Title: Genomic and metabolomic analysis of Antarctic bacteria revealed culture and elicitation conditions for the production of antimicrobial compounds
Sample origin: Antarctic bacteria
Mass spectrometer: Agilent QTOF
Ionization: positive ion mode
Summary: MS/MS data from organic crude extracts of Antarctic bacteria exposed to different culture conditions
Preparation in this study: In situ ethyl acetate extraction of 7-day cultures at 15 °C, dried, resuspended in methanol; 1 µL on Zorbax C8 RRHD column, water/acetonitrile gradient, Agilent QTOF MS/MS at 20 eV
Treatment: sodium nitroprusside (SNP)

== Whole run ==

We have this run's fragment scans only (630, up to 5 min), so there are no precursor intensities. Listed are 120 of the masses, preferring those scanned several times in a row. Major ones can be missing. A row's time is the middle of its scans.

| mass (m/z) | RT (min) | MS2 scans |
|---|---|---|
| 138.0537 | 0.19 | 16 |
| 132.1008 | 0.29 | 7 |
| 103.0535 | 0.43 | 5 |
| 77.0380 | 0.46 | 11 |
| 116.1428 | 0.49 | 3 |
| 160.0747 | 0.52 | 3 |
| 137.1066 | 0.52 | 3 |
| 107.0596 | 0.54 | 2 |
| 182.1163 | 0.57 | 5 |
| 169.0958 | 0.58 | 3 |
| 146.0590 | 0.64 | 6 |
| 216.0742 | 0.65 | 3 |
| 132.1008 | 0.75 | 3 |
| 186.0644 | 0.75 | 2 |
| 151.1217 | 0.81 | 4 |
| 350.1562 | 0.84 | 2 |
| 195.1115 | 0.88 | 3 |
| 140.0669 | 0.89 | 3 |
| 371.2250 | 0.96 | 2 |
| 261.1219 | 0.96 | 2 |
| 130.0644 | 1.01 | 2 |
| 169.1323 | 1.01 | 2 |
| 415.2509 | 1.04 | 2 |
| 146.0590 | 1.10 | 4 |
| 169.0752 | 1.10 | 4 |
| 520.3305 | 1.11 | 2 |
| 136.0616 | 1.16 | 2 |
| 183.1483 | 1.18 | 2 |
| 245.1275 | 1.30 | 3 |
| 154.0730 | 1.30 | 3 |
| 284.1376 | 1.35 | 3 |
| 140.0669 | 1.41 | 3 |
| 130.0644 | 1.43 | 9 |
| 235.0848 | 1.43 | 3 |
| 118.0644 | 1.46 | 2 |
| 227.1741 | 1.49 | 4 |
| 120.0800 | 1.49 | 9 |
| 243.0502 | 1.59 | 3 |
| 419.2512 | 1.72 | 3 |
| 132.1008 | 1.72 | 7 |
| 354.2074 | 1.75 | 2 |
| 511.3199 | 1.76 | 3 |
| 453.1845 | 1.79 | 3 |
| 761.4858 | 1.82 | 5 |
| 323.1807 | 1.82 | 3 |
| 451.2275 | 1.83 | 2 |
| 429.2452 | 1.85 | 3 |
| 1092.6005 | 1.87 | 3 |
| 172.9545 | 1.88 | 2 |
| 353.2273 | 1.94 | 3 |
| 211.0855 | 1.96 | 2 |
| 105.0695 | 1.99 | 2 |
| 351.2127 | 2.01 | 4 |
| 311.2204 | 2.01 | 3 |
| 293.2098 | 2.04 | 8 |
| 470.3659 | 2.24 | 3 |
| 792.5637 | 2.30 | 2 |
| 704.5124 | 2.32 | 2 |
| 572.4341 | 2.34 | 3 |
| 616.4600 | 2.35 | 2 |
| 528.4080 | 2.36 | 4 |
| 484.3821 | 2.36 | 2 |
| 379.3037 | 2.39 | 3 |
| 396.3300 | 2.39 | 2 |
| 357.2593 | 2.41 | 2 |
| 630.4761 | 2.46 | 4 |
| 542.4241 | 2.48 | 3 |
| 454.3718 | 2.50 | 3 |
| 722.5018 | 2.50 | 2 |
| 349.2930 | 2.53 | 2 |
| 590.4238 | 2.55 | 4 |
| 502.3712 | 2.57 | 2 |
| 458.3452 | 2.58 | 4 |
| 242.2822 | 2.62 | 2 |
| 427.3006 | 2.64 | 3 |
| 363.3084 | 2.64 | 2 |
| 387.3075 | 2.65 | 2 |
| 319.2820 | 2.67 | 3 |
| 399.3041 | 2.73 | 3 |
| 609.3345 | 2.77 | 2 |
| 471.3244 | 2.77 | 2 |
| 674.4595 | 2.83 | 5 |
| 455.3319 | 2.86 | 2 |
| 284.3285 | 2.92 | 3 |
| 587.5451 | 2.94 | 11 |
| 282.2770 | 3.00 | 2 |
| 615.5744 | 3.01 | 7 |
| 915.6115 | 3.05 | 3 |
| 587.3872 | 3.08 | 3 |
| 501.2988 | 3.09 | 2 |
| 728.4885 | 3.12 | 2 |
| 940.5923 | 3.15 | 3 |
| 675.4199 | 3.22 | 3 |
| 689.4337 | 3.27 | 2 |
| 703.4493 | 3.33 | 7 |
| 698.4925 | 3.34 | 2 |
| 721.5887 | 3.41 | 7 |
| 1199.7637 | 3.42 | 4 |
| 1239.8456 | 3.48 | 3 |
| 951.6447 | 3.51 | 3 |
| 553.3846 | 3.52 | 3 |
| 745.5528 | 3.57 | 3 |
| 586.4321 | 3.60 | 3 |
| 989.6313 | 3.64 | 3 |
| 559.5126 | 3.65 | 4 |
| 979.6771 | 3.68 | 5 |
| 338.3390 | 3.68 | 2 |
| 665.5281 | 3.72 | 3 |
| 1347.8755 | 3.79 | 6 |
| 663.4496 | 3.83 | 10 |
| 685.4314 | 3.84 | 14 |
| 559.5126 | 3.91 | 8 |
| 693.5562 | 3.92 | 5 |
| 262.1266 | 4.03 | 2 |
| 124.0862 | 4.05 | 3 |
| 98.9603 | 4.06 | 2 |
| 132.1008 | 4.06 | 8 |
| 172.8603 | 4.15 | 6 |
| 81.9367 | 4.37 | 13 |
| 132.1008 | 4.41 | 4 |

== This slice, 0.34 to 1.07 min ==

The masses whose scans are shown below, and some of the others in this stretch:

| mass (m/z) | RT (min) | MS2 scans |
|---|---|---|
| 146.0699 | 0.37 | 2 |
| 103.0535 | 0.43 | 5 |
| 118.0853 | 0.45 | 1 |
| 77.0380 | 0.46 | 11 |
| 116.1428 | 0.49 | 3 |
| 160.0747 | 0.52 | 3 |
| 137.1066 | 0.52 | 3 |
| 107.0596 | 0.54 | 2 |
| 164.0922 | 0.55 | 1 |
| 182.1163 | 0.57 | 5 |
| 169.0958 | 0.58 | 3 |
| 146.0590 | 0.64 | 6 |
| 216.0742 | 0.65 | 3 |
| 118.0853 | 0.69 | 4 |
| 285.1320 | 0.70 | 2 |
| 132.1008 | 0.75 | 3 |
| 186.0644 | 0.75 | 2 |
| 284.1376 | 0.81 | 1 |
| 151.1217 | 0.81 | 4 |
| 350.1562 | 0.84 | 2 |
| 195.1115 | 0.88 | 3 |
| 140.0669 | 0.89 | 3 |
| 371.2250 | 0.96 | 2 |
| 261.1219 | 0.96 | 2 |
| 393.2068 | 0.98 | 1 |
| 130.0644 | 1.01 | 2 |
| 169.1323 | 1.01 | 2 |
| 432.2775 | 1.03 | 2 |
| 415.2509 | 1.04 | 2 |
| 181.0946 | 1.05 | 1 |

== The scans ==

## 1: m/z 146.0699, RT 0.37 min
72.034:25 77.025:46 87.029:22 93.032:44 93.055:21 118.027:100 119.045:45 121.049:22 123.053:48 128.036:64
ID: Unassigned.

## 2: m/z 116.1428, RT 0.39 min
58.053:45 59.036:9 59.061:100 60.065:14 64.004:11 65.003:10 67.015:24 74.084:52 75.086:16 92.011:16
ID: Ion formula probably C7H18N+. This scan alone may not settle the call. Some main peaks are unassigned, so the spectrum may be mixed.

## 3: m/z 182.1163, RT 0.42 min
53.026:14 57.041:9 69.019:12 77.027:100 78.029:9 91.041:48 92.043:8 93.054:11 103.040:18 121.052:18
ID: Ion formula probably C10H16NO2+. This scan alone may not settle the call.

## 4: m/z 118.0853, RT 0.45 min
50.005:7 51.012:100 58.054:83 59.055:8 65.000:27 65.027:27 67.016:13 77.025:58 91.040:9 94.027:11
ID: Ion formula probably C5H12NO2+. This scan alone may not settle the call. Some main peaks are unassigned, so the spectrum may be mixed.

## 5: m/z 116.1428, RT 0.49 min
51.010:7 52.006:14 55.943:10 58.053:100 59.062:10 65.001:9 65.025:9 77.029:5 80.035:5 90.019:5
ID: Ion formula probably C7H18N+. This scan alone may not settle the call. Some main peaks are unassigned, so the spectrum may be mixed.

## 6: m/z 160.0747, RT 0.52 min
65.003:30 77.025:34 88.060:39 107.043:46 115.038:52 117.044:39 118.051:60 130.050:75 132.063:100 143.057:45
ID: Composition C10H10NO+; not identified further. This scan alone may not settle the call.

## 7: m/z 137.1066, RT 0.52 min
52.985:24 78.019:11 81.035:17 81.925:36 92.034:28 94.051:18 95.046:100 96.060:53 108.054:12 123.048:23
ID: Ion formula probably C8H13N2+. This scan alone may not settle the call.

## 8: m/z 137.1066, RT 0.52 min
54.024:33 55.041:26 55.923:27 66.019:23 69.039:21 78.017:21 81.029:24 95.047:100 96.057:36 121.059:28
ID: Ion formula probably C8H13N2+. This scan alone may not settle the call. Some main peaks are unassigned, so the spectrum may be mixed.

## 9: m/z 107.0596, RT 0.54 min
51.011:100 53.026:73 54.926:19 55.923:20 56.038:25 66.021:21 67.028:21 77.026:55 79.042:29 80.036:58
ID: Ion formula probably C6H7N2+. This scan alone may not settle the call.
Peaks:
- m/z 67.028 C3H3N2+

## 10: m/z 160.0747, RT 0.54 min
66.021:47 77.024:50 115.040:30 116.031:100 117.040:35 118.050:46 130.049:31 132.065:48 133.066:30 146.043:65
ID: Composition C10H10NO+; not identified further. This scan alone may not settle the call.

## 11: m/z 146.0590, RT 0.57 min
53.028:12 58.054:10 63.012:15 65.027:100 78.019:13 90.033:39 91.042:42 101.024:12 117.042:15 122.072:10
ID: Ion formula probably C9H8NO+. This scan alone may not settle the call.

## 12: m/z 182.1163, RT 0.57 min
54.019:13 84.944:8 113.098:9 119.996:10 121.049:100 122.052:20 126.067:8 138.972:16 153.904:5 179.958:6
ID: Ion formula probably C10H16NO2+. This scan alone may not settle the call. Some main peaks are unassigned, so the spectrum may be mixed.

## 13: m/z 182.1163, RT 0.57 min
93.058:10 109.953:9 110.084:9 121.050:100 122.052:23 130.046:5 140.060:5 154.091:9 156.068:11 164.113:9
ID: Likely formula C10H15NO2 ([M+H]+, ion C10H16NO2+). This scan alone may not settle the call.

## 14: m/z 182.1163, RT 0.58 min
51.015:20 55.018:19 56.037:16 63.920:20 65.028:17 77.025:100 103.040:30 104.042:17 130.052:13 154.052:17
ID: Likely formula C10H15NO2 ([M+H]+, ion C10H16NO2+). This scan alone may not settle the call.
Peaks:
- m/z 55.018 C3H3O+

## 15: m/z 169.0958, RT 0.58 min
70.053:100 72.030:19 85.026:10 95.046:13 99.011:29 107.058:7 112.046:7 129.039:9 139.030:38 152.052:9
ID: Ion formula probably C8H13N2O2+. This scan alone may not settle the call.

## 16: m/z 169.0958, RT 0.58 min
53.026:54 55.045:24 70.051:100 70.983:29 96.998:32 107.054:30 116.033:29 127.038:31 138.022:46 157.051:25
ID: Ion formula probably C8H13N2O2+. This scan alone may not settle the call. Some main peaks are unassigned, so the spectrum may be mixed.

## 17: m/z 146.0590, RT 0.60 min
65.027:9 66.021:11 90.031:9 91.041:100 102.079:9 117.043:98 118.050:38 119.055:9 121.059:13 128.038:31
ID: Ion formula probably C9H8NO+.

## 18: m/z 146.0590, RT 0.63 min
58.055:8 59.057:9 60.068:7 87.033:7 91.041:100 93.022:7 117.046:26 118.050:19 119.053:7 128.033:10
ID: Ion formula probably C9H8NO+. This scan alone may not settle the call.

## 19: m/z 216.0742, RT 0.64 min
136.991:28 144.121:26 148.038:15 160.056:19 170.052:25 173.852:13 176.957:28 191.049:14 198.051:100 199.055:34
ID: Ion formula probably C11H10N3O2+. This scan alone may not settle the call.

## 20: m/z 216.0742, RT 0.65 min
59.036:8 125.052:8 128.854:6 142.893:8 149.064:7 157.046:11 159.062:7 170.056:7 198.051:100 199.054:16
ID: Ion formula probably C11H10N3O2+. This scan alone may not settle the call. Some main peaks are unassigned, so the spectrum may be mixed.

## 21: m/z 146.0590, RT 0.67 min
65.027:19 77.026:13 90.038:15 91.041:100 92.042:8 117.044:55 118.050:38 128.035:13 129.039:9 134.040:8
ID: Ion formula probably C9H8NO+. This scan alone may not settle the call.

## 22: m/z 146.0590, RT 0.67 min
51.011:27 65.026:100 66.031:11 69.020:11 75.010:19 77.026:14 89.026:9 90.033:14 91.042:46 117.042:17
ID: Ion formula probably C9H8NO+. This scan alone may not settle the call.
Peaks:
- m/z 90.033 C6H4N+

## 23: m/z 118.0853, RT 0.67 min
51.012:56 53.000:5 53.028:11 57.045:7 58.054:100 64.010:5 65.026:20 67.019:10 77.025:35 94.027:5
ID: Ion formula probably C5H12NO2+. This scan alone may not settle the call. Some main peaks are unassigned, so the spectrum may be mixed.

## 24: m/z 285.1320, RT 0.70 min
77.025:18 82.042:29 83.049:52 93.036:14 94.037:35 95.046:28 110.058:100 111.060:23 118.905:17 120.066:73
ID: Composition C15H17N4O2+; not identified further. Class: Carboxylic acids and derivatives. This scan alone may not settle the call.
Peaks:
- m/z 83.049 C5H7O+
Possible structures (probability):
- CYCLO(-HIS-PHE), O=C1NC(Cc2cnc[nH]2)C(=O)NC1Cc1ccccc1 as [M+H]+ 40%
- Phe-his, NC(Cc1ccccc1)C(=O)NC(Cc1cnc[nH]1)C(=O)O as [M+H-H2O]+ 12%
- none of these 48%

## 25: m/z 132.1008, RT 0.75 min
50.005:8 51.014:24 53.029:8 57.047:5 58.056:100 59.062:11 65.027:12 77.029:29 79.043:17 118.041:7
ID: Ion formula probably C6H14NO2+. This scan alone may not settle the call. Some main peaks are unassigned, so the spectrum may be mixed.

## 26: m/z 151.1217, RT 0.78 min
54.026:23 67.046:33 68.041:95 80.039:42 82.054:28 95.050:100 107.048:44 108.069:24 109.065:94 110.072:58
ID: Ion formula probably C9H15N2+. Some main peaks are unassigned, so the spectrum may be mixed.

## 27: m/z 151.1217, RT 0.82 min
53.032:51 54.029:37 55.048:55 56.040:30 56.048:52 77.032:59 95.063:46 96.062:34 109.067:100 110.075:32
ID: Ion formula probably C9H15N2+. This scan alone may not settle the call. Some main peaks are unassigned, so the spectrum may be mixed.

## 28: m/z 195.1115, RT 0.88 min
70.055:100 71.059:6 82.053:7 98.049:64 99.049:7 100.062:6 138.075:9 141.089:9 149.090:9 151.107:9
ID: Ion formula probably C10H15N2O2+. This scan alone may not settle the call.

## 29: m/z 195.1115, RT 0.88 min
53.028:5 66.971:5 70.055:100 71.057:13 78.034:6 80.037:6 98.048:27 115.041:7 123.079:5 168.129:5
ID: Ion formula probably C10H15N2O2+. This scan alone may not settle the call. Some main peaks are unassigned, so the spectrum may be mixed.

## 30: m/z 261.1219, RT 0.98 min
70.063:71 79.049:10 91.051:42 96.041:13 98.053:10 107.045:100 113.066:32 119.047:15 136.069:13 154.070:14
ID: Composition C14H17N2O3+; not identified further. This scan alone may not settle the call.

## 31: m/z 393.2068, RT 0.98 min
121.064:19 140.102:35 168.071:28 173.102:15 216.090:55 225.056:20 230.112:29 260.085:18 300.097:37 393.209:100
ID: Composition C16H34NaO9+; not identified further. This ion alone may not settle the call.

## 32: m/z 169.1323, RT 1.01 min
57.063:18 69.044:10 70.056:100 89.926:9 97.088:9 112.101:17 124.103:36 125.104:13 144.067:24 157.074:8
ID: Ion formula probably C9H17N2O+. This scan alone may not settle the call. Some main peaks are unassigned, so the spectrum may be mixed.

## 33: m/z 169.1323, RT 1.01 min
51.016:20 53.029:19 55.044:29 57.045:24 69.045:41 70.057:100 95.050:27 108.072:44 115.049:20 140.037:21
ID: Ion formula probably C9H17N2O+. This scan alone may not settle the call. Some main peaks are unassigned, so the spectrum may be mixed.

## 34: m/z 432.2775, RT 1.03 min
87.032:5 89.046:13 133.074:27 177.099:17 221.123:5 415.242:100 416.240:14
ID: Ion formula probably C18H42NO10+. This scan alone may not settle the call.

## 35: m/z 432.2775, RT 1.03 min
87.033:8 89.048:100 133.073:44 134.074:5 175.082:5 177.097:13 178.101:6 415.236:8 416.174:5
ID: Ion formula probably C18H42NO10+. This scan alone may not settle the call.

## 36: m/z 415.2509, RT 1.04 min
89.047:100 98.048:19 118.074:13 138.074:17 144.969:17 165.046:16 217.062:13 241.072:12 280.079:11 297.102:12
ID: Ion formula probably C18H39O10+. This scan alone may not settle the call. Some main peaks are unassigned, so the spectrum may be mixed.

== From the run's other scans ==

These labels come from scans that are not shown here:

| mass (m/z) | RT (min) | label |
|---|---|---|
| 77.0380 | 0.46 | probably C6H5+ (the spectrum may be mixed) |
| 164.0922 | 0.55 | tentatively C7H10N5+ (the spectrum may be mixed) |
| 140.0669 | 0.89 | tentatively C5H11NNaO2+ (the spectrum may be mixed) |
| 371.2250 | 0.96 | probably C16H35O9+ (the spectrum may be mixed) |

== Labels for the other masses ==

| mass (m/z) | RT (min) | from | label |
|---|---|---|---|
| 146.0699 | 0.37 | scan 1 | not assigned |
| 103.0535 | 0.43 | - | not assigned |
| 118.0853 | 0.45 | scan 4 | tentatively C5H12NO2+ (the spectrum may be mixed) |
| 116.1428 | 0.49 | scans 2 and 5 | tentatively C7H18N+ (the spectrum may be mixed) |
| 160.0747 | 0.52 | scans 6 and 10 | probably C10H10NO+ |
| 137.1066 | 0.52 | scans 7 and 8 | tentatively C8H13N2+ |
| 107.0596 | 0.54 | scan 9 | tentatively C6H7N2+ |
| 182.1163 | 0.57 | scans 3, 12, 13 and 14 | probably C10H15NO2 [M+H]+ |
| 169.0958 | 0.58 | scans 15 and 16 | tentatively C8H13N2O2+ |
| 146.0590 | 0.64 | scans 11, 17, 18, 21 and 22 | tentatively C9H8NO+ |
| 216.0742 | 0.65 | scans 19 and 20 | tentatively C11H10N3O2+ |
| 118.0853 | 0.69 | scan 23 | tentatively C5H12NO2+ (the spectrum may be mixed) |
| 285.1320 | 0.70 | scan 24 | probably C15H17N4O2+ |
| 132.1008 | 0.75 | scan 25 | tentatively C6H14NO2+ (the spectrum may be mixed) |
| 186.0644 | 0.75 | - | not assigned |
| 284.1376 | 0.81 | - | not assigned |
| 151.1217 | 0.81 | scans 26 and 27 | tentatively C9H15N2+ (the spectrum may be mixed) |
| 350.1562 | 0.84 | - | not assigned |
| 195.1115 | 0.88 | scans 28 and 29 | tentatively C10H15N2O2+ |
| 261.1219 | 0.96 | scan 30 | probably C14H17N2O3+ |
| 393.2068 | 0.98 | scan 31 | probably C16H34NaO9+ |
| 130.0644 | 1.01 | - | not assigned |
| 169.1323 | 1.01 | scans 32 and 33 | tentatively C9H17N2O+ (the spectrum may be mixed) |
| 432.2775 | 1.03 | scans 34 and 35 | tentatively C18H42NO10+ |
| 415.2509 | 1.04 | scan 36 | tentatively C18H39O10+ (the spectrum may be mixed) |
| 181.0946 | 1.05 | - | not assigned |